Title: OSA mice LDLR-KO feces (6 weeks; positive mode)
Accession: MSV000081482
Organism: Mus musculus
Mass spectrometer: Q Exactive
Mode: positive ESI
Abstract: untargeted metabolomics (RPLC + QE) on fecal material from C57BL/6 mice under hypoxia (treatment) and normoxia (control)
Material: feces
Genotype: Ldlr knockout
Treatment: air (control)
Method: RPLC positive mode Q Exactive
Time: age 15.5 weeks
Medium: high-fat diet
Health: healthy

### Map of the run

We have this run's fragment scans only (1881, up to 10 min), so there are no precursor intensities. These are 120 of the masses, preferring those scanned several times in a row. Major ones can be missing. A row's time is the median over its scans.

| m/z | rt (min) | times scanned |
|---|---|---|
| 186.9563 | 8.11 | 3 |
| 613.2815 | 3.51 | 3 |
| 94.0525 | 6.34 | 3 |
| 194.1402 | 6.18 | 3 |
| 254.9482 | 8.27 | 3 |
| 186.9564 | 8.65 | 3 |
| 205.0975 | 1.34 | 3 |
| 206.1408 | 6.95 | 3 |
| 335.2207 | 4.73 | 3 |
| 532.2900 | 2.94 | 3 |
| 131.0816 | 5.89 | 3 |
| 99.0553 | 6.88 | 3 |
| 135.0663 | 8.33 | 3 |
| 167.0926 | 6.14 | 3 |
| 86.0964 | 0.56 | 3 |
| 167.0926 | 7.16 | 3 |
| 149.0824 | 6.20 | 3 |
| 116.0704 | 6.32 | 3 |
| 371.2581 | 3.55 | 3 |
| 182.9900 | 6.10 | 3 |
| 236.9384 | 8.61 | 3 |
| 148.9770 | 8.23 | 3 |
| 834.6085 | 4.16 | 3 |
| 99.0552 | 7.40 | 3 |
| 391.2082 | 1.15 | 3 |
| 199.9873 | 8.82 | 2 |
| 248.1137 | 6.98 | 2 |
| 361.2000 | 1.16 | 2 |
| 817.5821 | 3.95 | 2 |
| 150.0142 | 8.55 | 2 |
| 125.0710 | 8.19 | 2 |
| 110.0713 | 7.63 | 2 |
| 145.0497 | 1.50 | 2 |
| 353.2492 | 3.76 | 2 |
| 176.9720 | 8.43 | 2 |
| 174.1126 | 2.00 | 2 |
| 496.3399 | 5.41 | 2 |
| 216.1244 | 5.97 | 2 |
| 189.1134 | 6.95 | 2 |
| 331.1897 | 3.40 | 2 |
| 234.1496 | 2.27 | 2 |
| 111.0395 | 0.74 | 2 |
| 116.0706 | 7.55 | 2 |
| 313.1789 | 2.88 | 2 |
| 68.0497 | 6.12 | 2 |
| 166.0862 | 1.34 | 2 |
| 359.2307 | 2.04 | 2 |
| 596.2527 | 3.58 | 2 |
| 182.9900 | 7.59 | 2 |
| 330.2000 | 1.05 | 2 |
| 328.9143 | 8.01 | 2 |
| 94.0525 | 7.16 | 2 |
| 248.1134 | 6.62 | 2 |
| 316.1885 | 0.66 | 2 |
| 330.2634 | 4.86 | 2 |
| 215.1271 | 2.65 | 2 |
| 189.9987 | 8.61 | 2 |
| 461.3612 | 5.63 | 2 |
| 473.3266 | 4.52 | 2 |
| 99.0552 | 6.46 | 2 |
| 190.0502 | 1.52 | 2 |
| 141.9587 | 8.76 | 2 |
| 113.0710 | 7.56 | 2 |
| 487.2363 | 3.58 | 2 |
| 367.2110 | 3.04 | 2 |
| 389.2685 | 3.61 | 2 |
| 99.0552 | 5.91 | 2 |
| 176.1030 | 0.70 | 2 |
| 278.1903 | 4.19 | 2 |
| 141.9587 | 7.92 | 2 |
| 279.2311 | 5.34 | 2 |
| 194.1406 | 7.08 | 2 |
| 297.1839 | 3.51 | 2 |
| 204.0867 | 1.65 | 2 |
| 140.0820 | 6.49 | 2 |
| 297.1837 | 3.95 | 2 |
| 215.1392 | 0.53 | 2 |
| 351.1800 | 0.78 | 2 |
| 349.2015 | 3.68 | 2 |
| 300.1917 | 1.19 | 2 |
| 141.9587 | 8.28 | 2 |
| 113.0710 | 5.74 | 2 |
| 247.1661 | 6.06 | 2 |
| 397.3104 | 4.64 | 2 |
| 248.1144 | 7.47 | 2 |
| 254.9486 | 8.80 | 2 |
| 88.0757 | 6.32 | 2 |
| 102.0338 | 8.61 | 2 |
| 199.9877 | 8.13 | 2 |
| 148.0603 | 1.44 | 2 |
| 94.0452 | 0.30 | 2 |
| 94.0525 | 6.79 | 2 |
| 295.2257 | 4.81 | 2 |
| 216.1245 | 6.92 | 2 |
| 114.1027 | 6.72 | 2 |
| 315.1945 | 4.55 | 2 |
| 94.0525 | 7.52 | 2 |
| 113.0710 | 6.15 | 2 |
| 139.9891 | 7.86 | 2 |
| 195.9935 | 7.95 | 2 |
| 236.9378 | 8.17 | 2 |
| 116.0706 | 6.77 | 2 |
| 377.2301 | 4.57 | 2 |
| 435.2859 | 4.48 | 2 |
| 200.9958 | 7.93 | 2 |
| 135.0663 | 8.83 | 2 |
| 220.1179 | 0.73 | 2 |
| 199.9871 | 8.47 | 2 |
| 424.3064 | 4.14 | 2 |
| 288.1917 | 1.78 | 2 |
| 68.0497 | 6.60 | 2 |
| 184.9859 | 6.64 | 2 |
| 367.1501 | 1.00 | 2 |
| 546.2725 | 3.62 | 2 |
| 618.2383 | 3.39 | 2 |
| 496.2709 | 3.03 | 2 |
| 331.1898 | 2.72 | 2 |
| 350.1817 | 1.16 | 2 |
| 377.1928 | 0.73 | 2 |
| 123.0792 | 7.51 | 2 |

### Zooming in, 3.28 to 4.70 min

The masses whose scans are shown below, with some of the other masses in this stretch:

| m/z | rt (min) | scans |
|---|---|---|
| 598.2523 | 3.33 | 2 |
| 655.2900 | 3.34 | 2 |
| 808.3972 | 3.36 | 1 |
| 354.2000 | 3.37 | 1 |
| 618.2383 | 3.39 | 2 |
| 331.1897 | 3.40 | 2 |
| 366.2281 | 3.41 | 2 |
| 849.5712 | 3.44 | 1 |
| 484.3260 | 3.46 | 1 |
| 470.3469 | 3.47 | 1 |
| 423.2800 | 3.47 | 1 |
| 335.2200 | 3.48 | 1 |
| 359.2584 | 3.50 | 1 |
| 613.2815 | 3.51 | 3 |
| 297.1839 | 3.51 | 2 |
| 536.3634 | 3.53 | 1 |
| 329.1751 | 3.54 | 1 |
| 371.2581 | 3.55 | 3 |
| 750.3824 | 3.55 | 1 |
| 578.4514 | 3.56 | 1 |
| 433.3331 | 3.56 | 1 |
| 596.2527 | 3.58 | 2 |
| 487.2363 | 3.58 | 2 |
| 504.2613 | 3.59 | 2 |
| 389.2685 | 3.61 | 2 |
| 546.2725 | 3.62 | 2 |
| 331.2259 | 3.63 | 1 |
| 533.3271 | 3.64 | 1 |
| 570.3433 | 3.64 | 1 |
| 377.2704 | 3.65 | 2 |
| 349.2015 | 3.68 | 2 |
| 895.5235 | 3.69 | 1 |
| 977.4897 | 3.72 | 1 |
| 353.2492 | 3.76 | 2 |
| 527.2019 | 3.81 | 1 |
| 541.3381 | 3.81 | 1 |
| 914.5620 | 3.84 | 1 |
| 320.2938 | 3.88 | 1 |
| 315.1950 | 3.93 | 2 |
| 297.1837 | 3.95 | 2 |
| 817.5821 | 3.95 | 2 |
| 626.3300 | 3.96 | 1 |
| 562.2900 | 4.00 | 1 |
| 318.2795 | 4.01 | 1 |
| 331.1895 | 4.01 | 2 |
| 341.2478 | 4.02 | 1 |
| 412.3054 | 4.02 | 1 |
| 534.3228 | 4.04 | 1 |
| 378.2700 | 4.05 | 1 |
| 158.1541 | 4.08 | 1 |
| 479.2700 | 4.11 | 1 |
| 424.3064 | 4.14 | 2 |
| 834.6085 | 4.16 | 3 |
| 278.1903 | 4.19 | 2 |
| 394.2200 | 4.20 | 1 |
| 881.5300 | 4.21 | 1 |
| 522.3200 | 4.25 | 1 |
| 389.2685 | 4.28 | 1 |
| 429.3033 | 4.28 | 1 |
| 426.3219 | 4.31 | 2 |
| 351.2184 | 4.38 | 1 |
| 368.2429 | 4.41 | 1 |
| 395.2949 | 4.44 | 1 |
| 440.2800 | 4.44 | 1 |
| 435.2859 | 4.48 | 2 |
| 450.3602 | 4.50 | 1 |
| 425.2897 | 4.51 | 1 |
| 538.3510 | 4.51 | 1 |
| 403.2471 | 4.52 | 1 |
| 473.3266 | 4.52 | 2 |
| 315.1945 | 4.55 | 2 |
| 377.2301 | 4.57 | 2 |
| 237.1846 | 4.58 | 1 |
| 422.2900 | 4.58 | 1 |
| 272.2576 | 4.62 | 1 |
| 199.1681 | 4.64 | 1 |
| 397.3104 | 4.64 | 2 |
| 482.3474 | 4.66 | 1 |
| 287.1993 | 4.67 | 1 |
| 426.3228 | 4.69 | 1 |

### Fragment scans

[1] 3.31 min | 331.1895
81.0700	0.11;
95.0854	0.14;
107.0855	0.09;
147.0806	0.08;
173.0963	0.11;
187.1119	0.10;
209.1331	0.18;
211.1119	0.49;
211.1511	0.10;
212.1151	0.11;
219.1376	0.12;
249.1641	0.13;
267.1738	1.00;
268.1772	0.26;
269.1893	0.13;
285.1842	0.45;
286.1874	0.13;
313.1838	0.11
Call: The ion is C20H27O4+.
Peak assignments:
81.0700 = C6H9+
95.0854 = C7H11+
107.0855 = C8H11+
147.0806 = C10H11O+ loss of C10H16O3
173.0963 = C12H13O+ loss of C8H14O3
187.1119 = C13H15O+ loss of C7H12O3
209.1331 = C16H17+ loss of C4H10O4
211.1119 = C15H15O+ loss of C5H12O3
219.1376 = C14H19O2+ loss of C6H8O2
249.1641 = C19H21+
267.1738 = C19H23O+ loss of CH2O2 + H2O
269.1893 = C19H25O+ loss of CH2O3
285.1842 = C19H25O2+ loss of CH2O2

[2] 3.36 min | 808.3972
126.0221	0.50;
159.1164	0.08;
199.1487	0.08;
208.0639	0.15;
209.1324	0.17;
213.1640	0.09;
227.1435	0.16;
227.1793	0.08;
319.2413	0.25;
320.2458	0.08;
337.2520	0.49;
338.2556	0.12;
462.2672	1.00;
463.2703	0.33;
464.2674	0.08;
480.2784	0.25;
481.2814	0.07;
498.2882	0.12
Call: Fragments with one fitting formula: 159.1164 C12H15+.

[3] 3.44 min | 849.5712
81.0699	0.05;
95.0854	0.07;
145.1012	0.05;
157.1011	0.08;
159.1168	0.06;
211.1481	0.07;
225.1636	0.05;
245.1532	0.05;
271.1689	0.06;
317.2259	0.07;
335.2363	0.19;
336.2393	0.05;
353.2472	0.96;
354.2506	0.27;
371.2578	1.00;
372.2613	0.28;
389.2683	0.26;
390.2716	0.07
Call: The ion is C48H81O12+.
Peak assignments:
81.0699 = C6H9+
95.0854 = C7H11+
145.1012 = C11H13+
157.1011 = C12H13+
159.1168 = C12H15+
211.1481 = C16H19+
225.1636 = C17H21+
245.1532 = C16H21O2+
271.1689 = C18H23O2+
317.2259 = C24H29+
335.2363 = C24H31O+
353.2472 = C24H33O2+
371.2578 = C24H35O3+
389.2683 = C24H37O4+

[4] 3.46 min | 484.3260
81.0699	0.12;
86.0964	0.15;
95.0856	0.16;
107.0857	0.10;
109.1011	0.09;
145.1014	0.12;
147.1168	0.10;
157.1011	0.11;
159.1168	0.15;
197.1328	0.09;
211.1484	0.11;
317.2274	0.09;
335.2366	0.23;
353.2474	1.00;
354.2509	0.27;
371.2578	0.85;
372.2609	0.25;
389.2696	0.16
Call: The ion is C26H46NO7+. This ion alone may not settle the call.
Peak assignments:
81.0699 = C6H9+
86.0964 = C5H12N+
95.0856 = C7H11+
107.0857 = C8H11+
109.1011 = C8H13+
145.1014 = C11H13+
147.1168 = C11H15+
157.1011 = C12H13+
159.1168 = C12H15+
197.1328 = C15H17+
211.1484 = C16H19+
335.2366 = C24H31O+
353.2474 = C24H33O2+
371.2578 = C24H35O3+
389.2696 = C24H37O4+

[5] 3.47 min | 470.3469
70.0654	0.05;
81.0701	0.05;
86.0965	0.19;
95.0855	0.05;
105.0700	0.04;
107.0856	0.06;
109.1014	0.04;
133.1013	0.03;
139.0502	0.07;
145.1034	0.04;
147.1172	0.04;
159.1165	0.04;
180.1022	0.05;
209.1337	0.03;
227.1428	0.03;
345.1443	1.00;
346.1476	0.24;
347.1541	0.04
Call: Fragments with one fitting formula: 107.0856 C8H11+, 86.0965 C5H12N+.

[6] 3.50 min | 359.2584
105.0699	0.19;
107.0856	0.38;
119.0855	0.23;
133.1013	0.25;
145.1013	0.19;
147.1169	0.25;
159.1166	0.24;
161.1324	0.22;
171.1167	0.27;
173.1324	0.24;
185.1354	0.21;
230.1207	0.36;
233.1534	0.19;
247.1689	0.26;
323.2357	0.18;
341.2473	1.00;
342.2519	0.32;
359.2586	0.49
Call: The ion is C23H35O3+. Class: Steroids and steroid derivatives.
Peak assignments:
105.0699 = C8H9+
107.0856 = C8H11+
119.0855 = C9H11+
133.1013 = C10H13+
145.1013 = C11H13+
147.1169 = C11H15+
159.1166 = C12H15+
161.1324 = C12H17+ loss of C11H18O3
171.1167 = C13H15+ loss of C10H20O3
173.1324 = C13H17+ loss of C10H18O3
233.1534 = C15H21O2+ loss of C8H14O
247.1689 = C16H23O2+ loss of C7H12O
323.2357 = C23H31O+ loss of 2 H2O
341.2473 = C23H33O2+ loss of H2O
359.2586 = C23H35O3+ (precursor)

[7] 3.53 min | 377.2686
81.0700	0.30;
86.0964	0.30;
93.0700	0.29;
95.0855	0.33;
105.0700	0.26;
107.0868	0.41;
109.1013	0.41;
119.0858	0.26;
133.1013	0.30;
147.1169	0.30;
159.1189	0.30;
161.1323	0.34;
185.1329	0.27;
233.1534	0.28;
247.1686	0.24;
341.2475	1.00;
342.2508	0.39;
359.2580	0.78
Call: Mass differences fit H2O to 359.2580, 2 H2O to 341.2475. Fragments with one fitting formula: 161.1323 C12H17+, 147.1169 C11H15+, 133.1013 C10H13+, 119.0858 C9H11+, 109.1013 C8H13+, 105.0700 C8H9+, 95.0855 C7H11+, 93.0700 C7H9+, 86.0964 C5H12N+, 81.0700 C6H9+.

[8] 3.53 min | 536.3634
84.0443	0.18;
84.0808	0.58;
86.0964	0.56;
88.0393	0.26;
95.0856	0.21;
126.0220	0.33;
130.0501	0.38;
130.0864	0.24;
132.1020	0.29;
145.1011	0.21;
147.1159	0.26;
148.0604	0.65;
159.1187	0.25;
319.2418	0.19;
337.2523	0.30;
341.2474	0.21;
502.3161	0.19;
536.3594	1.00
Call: Fragments with one fitting formula: 145.1011 C11H13+, 130.0501 C5H8NO3+, 95.0856 C7H11+, 88.0393 C3H6NO2+, 86.0964 C5H12N+, 84.0808 C5H10N+, 84.0443 C4H6NO+.

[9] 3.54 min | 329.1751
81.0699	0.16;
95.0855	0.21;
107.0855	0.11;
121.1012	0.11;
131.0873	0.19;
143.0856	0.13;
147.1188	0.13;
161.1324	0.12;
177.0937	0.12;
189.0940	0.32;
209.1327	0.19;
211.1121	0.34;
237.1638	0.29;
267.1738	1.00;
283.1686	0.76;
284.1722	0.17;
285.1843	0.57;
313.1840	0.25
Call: The ion is C20H25O4+.
Peak assignments:
81.0699 = C6H9+
95.0855 = C7H11+
107.0855 = C8H11+
121.1012 = C9H13+
143.0856 = C11H11+ loss of C9H14O4
161.1324 = C12H17+ loss of C8H8O4
209.1327 = C16H17+ loss of C4H8O4
211.1121 = C15H15O+ loss of C5H10O3
237.1638 = C18H21+ loss of C2H4O4
267.1738 = C19H23O+ loss of CH2O3
283.1686 = C19H23O2+ loss of CH2O2
285.1843 = C19H25O2+ loss of CO2

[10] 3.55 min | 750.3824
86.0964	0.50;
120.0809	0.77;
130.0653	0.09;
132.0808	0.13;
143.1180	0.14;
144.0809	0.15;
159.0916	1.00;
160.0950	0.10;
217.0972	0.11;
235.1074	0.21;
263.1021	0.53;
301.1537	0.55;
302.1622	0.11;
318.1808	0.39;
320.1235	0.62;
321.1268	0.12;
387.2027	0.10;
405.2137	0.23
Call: Likely formula C38H51N7O9 ([M+H]+, ion C38H52N7O9+).
Peak assignments:
86.0964 = C5H12N+
120.0809 = C8H10N+
130.0653 = C9H8N+
132.0808 = C9H10N+
143.1180 = C7H15N2O+
144.0809 = C10H10N+
159.0916 = C10H11N2+
217.0972 = C12H13N2O2+
235.1074 = C12H15N2O3+
301.1537 = C17H21N2O3+
302.1622 = C15H20N5O2+
318.1808 = C17H24N3O3+

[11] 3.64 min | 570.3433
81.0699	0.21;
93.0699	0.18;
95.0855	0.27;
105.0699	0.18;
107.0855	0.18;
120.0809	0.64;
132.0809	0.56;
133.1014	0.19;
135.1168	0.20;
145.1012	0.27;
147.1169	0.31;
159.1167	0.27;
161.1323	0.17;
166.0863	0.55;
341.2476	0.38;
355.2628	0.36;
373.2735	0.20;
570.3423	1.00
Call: Candidate ion formulas, none certain: C33H48NO7+ 0.71; C26H53NO10P+ 0.21. Under C33H48NO7+: assigned ions: 373.2735 C24H37O3+, 355.2628 C24H35O2+, 341.2476 C23H33O2+, 166.0863 C9H12NO2+, 161.1323 C12H17+, 159.1167 C12H15+, 147.1169 C11H15+, 145.1012 C11H13+, 135.1168 C10H15+, 133.1014 C10H13+, 132.0809 C9H10N+, 120.0809 C8H10N+, 107.0855 C8H11+, 105.0699 C8H9+, 95.0855 C7H11+, 93.0699 C7H9+, 81.0699 C6H9+.

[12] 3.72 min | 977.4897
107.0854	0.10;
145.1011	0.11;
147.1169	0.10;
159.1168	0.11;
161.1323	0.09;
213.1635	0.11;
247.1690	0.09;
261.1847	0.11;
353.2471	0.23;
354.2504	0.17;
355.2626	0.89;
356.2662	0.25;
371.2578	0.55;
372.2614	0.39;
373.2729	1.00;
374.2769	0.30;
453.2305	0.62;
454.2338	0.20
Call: Ion formula probably C48H81O16S2+. A better scan would help confirm this.
Peak assignments:
107.0854 = C8H11+
145.1011 = C11H13+
147.1169 = C11H15+
159.1168 = C12H15+
161.1323 = C12H17+
213.1635 = C16H21+
247.1690 = C16H23O2+
261.1847 = C17H25O2+
353.2471 = C24H33O2+
355.2626 = C24H35O2+
371.2578 = C24H35O3+
373.2729 = C24H37O3+
Possible structures for C24H40O8S [2M+H]+ (probability):
Cholic acid 3-sulfate, CC(CCC(=O)O)C1CCC2C3C(O)CC4CC(OS(=O)(=O)O)CCC4(C)C3CC(O)C12C, p=11%
none of these, p=89%

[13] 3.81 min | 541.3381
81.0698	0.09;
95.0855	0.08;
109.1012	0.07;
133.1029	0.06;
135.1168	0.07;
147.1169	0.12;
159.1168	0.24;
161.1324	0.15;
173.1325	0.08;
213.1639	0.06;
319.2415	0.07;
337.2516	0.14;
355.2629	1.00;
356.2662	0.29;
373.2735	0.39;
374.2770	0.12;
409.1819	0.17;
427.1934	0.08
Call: Likely formula C29H48O9 ([M+H]+, ion C29H49O9+). Some main peaks are unassigned, so the spectrum may be mixed.

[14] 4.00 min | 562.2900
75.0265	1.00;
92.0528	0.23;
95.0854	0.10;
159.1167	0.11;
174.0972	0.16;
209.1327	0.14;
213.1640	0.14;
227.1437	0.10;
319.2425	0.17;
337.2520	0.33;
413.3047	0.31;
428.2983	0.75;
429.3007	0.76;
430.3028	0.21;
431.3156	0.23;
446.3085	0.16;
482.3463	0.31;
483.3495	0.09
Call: Fragments with one fitting formula: 159.1167 C12H15+, 95.0854 C7H11+.

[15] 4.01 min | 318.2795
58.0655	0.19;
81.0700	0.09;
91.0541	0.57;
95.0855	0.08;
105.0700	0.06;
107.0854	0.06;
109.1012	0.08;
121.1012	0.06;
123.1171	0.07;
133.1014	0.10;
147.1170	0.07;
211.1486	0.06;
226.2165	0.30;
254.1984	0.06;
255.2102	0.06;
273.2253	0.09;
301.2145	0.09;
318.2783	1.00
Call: Likely formula C21H36NO ([M]+, ion C21H36NO+). Class: Benzene and substituted derivatives.
Peak assignments:
58.0655 = C3H8N+
81.0700 = C6H9+
91.0541 = C7H7+
95.0855 = C7H11+
105.0700 = C8H9+
107.0854 = C8H11+
109.1012 = C8H13+
121.1012 = C9H13+ loss of C12H23NO
123.1171 = C9H15+ loss of C12H21NO
133.1014 = C10H13+ loss of C11H23NO
147.1170 = C11H15+ loss of C10H21NO
226.2165 = C14H28NO+ loss of C7H8
255.2102 = C19H27+
318.2783 = C21H36NO+ (precursor)
Possible structures for C21H36NO [M]+ (probability):
CC(=O)CCCCCCCCCC[N+](C)(C)Cc1ccccc1 (in silico), p=17%
none of these, p=83%

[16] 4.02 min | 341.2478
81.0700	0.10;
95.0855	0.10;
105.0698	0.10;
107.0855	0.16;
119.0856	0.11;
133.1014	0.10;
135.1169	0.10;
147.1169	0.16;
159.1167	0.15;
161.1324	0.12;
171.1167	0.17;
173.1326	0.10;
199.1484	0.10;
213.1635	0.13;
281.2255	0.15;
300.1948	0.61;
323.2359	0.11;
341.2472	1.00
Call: The ion is C23H33O2+. Class: Steroids and steroid derivatives.
Peak assignments:
81.0700 = C6H9+
95.0855 = C7H11+
105.0698 = C8H9+
107.0855 = C8H11+
119.0856 = C9H11+
133.1014 = C10H13+
135.1169 = C10H15+
147.1169 = C11H15+ loss of C12H18O2
159.1167 = C12H15+ loss of C11H18O2
161.1324 = C12H17+ loss of C11H16O2
171.1167 = C13H15+ loss of C10H18O2
173.1326 = C13H17+ loss of C10H16O2
199.1484 = C15H19+ loss of C8H14O2
213.1635 = C16H21+ loss of C7H12O2
281.2255 = C21H29+ loss of C2H4O2
323.2359 = C23H31O+ loss of H2O
341.2472 = C23H33O2+ (precursor)

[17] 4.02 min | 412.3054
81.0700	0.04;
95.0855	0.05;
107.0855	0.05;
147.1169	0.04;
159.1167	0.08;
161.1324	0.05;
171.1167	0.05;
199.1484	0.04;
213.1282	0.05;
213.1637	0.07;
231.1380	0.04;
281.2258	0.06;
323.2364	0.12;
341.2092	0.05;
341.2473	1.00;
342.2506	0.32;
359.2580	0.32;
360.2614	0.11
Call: Tentatively Norcholic acid, CC(CC(=O)O)C1CCC2C3C(O)CC4CC(O)CCC4(C)C3CC(O)C12C (C23H38O5, [M+NH4]+). Class: Steroids and steroid derivatives.
Peak assignments:
81.0700 = C6H9+
95.0855 = C7H11+
107.0855 = C8H11+
147.1169 = C11H15+
159.1167 = C12H15+
161.1324 = C12H17+
171.1167 = C13H15+
199.1484 = C15H19+
213.1282 = C15H17O+
213.1637 = C16H21+
281.2258 = C21H29+
323.2364 = C23H31O+
341.2473 = C23H33O2+
359.2580 = C23H35O3+ loss of 2 H2O + NH3
Possible structures for C23H38O5 [M+NH4]+ (probability):
Norcholic acid, CC(CC(=O)O)C1CCC2C3C(O)CC4CC(O)CCC4(C)C3CC(O)C12C, p=53%
CC(CCC(=O)O)C1CCC2C1C(O)CC1C2C(O)CC2CC(O)CCC21C, p=8%
CC(CCC(=O)O)C1CCC2C3C(O)CC4CC(O)CCC4C3CC(O)C12C, p=5%
Noravicholic acid, CC(CC(=O)O)C1C(O)CC2C3C(O)CC4CC(O)CCC4(C)C3CCC21C, p=4%
CC(CCC(=O)O)C1C(O)CC2C1CCC1C2C(O)CC2CC(O)CCC21C, p=4%
none of these, p=26%

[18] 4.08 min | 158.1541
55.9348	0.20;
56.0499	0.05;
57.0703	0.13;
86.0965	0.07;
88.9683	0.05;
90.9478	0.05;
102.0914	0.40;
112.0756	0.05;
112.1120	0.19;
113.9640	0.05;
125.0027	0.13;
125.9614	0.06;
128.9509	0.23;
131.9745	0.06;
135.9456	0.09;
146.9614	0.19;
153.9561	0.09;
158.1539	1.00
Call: Likely formula C9H19NO ([M+H]+, ion C9H20NO+).

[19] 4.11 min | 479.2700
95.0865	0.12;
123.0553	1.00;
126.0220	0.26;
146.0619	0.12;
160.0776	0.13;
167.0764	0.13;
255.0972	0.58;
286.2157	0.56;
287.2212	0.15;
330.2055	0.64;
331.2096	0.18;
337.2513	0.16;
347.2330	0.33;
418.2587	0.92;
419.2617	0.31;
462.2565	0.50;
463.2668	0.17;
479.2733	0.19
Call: Fragments with one fitting formula: 95.0865 C7H11+.

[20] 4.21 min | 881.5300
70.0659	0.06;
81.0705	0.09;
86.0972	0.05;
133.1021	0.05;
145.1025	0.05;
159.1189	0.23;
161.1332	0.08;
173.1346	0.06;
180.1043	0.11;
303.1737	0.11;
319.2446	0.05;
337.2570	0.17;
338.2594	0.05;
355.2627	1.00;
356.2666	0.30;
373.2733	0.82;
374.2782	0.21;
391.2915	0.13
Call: Fragments with one fitting formula: 161.1332 C12H17+, 133.1021 C10H13+, 86.0972 C5H12N+, 81.0705 C6H9+, 70.0659 C4H8N+.

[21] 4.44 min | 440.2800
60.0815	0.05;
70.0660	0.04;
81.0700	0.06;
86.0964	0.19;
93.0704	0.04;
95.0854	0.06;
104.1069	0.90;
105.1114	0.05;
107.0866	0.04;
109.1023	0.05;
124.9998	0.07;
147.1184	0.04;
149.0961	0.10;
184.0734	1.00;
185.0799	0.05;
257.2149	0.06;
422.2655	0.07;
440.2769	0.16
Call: Likely formula C20H42NO7P ([M+H]+, ion C20H43NO7P+).
Peak assignments:
60.0815 = C3H10N+
81.0700 = C6H9+
86.0964 = C5H12N+
93.0704 = C7H9+
95.0854 = C7H11+
104.1069 = C5H14NO+
107.0866 = C8H11+
109.1023 = C8H13+
124.9998 = C2H6O4P+
149.0961 = C10H13O+
184.0734 = C5H15NO4P+
185.0799 = C9H13O4+
422.2655 = C20H41NO6P+ loss of H2O
440.2769 = C20H43NO7P+ (precursor)

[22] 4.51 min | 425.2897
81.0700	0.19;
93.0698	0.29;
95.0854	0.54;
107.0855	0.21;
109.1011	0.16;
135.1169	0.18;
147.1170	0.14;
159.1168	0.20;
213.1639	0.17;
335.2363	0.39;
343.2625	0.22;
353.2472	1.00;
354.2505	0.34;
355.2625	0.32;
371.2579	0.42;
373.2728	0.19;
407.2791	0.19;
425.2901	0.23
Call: The ion is C24H41O6+. Class: Steroids and steroid derivatives.
Peak assignments:
81.0700 = C6H9+
93.0698 = C7H9+
95.0854 = C7H11+
107.0855 = C8H11+
109.1011 = C8H13+
135.1169 = C10H15+
147.1170 = C11H15+
159.1168 = C12H15+
213.1639 = C16H21+
335.2363 = C24H31O+
343.2625 = C23H35O2+
353.2472 = C24H33O2+
371.2579 = C24H35O3+ loss of 3 H2O
407.2791 = C24H39O5+ loss of H2O
425.2901 = C24H41O6+ (precursor)

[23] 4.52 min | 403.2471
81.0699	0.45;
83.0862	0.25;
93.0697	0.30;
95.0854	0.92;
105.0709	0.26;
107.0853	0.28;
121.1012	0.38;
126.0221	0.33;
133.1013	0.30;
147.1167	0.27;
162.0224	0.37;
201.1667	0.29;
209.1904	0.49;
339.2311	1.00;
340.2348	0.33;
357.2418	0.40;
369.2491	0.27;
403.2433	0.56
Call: Mass differences fit CH2O2 to 357.2418, CH2O2 + H2O to 339.2311. Fragments with one fitting formula: 147.1167 C11H15+, 133.1013 C10H13+, 121.1012 C9H13+, 107.0853 C8H11+, 105.0709 C8H9+, 95.0854 C7H11+, 93.0697 C7H9+, 83.0862 C6H11+, 81.0699 C6H9+.

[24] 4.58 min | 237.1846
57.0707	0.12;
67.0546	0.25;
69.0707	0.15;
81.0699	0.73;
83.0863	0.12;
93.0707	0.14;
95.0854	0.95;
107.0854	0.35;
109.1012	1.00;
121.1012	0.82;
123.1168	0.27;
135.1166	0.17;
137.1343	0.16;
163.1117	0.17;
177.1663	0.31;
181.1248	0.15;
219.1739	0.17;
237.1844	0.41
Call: The ion is C15H25O2+.
Peak assignments:
57.0707 = C4H9+ loss of C11H16O2
67.0546 = C5H7+ loss of C10H18O2
69.0707 = C5H9+ loss of C10H16O2
81.0699 = C6H9+ loss of C9H16O2
83.0863 = C6H11+ loss of C9H14O2
93.0707 = C7H9+ loss of C8H16O2
95.0854 = C7H11+ loss of C8H14O2
107.0854 = C8H11+ loss of C7H14O2
109.1012 = C8H13+ loss of C7H12O2
121.1012 = C9H13+ loss of C6H12O2
123.1168 = C9H15+ loss of C6H10O2
135.1166 = C10H15+ loss of C5H10O2
163.1117 = C11H15O+ loss of C4H10O
219.1739 = C15H23O+ loss of H2O
237.1844 = C15H25O2+ (precursor)

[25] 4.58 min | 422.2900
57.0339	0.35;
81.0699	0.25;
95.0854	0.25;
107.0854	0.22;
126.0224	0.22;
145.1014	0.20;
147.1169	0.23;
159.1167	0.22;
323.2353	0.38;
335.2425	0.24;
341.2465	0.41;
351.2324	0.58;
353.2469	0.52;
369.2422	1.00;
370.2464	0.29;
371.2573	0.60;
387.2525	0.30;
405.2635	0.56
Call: Likely formula C24H36O5 ([M+NH4]+, ion C24H40NO5+).
Peak assignments:
57.0339 = C3H5O+
81.0699 = C6H9+
95.0854 = C7H11+
107.0854 = C8H11+
145.1014 = C11H13+
147.1169 = C11H15+
159.1167 = C12H15+
323.2353 = C23H31O+
341.2465 = C23H33O2+
351.2324 = C24H31O2+
369.2422 = C24H33O3+ loss of 2 H2O + NH3
387.2525 = C24H35O4+ loss of H2O + NH3
405.2635 = C24H37O5+ loss of NH3
Possible structures for C24H36O5 [M+NH4]+ (probability):
CC(CCC(O)O)C1CCC2C3C(=O)CC4CC(=O)CCC4(C)C3CC(=O)C12C, p=11%
none of these, p=89%

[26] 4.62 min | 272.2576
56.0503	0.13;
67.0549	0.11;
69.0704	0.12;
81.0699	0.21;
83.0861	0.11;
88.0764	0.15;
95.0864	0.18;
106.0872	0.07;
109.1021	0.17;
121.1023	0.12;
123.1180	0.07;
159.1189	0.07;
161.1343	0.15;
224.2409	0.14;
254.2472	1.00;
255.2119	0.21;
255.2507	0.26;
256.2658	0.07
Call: Likely formula C16H33NO2 ([M+H]+, ion C16H34NO2+).
Peak assignments:
56.0503 = C3H6N+
67.0549 = C5H7+
69.0704 = C5H9+
81.0699 = C6H9+
83.0861 = C6H11+ loss of C10H23NO2
88.0764 = C4H10NO+ loss of C12H24O
95.0864 = C7H11+
106.0872 = C4H12NO2+ loss of C12H22
109.1021 = C8H13+
121.1023 = C9H13+
123.1180 = C9H15+
254.2472 = C16H32NO+ loss of H2O

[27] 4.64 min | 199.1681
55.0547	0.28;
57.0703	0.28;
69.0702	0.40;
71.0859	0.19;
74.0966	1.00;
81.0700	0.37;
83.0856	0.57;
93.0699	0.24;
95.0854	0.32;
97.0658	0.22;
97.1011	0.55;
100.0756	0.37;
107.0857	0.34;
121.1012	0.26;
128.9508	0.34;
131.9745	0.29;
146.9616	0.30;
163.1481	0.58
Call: The ion is C12H23O2+.
Peak assignments:
55.0547 = C4H7+ loss of C8H16O2
57.0703 = C4H9+ loss of C8H14O2
69.0702 = C5H9+ loss of C7H14O2
71.0859 = C5H11+ loss of C7H12O2
81.0700 = C6H9+ loss of C6H14O2
83.0856 = C6H11+ loss of C6H12O2
93.0699 = C7H9+
95.0854 = C7H11+ loss of C5H12O2
97.0658 = C6H9O+ loss of C6H14O
97.1011 = C7H13+ loss of C5H10O2
107.0857 = C8H11+
121.1012 = C9H13+
163.1481 = C12H19+ loss of 2 H2O

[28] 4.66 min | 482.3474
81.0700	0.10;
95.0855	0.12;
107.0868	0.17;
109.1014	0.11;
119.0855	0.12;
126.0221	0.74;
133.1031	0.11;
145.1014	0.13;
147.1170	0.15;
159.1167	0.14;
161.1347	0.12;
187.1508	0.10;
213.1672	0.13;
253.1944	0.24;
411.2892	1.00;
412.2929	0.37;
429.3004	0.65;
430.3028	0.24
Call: Likely formula C27H44O6 ([M+NH4]+, ion C27H48NO6+). Class: Steroids and steroid derivatives.
Peak assignments:
81.0700 = C6H9+
95.0855 = C7H11+
109.1014 = C8H13+
119.0855 = C9H11+
145.1014 = C11H13+
147.1170 = C11H15+
159.1167 = C12H15+
253.1944 = C19H25+
411.2892 = C27H39O3+
429.3004 = C27H41O4+ loss of 2 H2O + NH3

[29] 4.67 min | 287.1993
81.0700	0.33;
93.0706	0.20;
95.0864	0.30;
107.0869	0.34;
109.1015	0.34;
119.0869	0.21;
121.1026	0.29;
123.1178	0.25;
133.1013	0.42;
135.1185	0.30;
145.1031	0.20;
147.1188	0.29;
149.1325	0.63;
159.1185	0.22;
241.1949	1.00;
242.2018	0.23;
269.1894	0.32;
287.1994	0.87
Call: The ion is C19H27O2+.
Peak assignments:
81.0700 = C6H9+
93.0706 = C7H9+ loss of C12H18O2
95.0864 = C7H11+ loss of C12H16O2
109.1015 = C8H13+ loss of C11H14O2
123.1178 = C9H15+ loss of C10H12O2
133.1013 = C10H13+ loss of C9H14O2
149.1325 = C11H17+ loss of C8H10O2
241.1949 = C18H25+ loss of CH2O2
242.2018 = C18H26+•
269.1894 = C19H25O+ loss of H2O
287.1994 = C19H27O2+ (precursor)

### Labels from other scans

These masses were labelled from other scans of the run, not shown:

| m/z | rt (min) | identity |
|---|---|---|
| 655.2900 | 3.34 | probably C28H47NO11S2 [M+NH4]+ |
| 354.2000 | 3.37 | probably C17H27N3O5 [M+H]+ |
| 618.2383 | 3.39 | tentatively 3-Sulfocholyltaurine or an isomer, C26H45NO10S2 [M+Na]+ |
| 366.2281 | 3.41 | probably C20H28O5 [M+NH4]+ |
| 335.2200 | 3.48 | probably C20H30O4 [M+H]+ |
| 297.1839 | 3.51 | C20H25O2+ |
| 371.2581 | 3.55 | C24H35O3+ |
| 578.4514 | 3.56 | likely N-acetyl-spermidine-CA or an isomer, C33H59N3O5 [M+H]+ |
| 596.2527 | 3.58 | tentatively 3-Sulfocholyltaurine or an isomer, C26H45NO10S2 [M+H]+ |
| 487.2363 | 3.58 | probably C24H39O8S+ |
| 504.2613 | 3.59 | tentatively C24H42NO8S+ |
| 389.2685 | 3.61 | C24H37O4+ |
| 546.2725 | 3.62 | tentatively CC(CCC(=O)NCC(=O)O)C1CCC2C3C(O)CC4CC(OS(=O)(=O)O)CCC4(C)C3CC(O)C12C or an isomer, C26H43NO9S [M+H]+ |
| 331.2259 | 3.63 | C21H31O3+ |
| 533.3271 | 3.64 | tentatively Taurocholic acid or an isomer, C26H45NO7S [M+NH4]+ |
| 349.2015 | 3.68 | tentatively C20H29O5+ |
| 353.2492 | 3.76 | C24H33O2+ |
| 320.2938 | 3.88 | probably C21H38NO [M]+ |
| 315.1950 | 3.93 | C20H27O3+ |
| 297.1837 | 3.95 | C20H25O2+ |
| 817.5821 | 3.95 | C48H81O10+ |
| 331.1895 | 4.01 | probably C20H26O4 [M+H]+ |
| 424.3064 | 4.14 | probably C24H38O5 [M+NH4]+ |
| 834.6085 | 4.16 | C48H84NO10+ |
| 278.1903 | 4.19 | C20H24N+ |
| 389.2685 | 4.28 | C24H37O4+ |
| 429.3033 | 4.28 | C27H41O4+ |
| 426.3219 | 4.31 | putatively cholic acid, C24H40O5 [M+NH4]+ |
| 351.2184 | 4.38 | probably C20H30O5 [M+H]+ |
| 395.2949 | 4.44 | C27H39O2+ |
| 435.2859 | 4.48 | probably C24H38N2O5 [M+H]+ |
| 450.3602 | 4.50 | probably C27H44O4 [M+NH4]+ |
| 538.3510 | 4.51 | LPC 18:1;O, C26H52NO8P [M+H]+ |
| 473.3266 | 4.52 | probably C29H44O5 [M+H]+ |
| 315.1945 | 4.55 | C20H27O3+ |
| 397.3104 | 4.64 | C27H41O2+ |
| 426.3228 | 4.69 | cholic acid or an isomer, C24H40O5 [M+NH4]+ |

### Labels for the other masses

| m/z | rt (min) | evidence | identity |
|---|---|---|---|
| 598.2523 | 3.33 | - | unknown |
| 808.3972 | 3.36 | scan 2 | unknown |
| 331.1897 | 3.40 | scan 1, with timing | probably [M+H-H2O]+ of the molecule that gives 366.2281 (C20H28O5) |
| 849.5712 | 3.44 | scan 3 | C48H81O12+ |
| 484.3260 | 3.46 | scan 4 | probably C26H46NO7+ |
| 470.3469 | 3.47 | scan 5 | unknown |
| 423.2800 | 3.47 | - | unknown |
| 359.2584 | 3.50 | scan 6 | C23H35O3+ |
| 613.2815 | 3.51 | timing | probably [M+NH4]+ of the molecule that gives 596.2527 (tentatively 3-Sulfocholyltaurine or an isomer) |
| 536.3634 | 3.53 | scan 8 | unknown |
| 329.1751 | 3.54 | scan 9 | C20H25O4+ |
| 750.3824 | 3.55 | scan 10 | probably C38H51N7O9 [M+H]+ |
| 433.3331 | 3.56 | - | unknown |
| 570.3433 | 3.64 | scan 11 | unknown |
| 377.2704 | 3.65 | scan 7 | unknown |
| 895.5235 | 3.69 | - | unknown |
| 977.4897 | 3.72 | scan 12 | tentatively C48H81O16S2+ |
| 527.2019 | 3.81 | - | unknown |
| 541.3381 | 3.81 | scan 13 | probably C29H48O9 [M+H]+ (the spectrum may be mixed) |
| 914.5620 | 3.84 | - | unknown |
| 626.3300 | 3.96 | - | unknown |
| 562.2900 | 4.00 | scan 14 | unknown |
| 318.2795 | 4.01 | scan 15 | probably C21H36NO [M]+ |
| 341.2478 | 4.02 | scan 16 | C23H33O2+ |
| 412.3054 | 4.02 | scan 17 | tentatively Norcholic acid, C23H38O5 [M+NH4]+ |
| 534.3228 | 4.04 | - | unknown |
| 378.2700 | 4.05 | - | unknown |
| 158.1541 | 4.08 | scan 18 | probably C9H19NO [M+H]+ |
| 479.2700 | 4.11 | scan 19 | unknown |
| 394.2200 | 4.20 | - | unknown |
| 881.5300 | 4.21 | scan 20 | unknown |
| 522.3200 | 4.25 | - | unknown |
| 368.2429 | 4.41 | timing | probably [M+NH4]+ of the molecule that gives 351.2184 (C20H30O5) |
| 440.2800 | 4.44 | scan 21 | probably C20H42NO7P [M+H]+ |
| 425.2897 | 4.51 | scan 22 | C24H41O6+ |
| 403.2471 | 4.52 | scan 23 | unknown |
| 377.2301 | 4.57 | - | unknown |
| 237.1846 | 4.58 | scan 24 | C15H25O2+ |
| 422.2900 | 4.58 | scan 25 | probably C24H36O5 [M+NH4]+ |
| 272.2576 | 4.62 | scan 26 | probably C16H33NO2 [M+H]+ |
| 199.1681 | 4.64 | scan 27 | C12H23O2+ |
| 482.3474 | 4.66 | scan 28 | probably C27H44O6 [M+NH4]+ |
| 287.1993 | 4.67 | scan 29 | C19H27O2+ |

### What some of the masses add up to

- At 3.41 min, 2 masses probably come from one molecule, C20H28O5: 366.2281 [M+NH4]+ and 331.1897 [M+H-H2O]+.
- At 3.58 min, 2 masses probably come from one molecule, tentatively 3-Sulfocholyltaurine or an isomer (C26H45NO10S2): 596.2527 [M+H]+ and 613.2815 [M+NH4]+.
- At 4.38 min, 2 masses probably come from one molecule, C20H30O5: 351.2184 [M+H]+ and 368.2429 [M+NH4]+.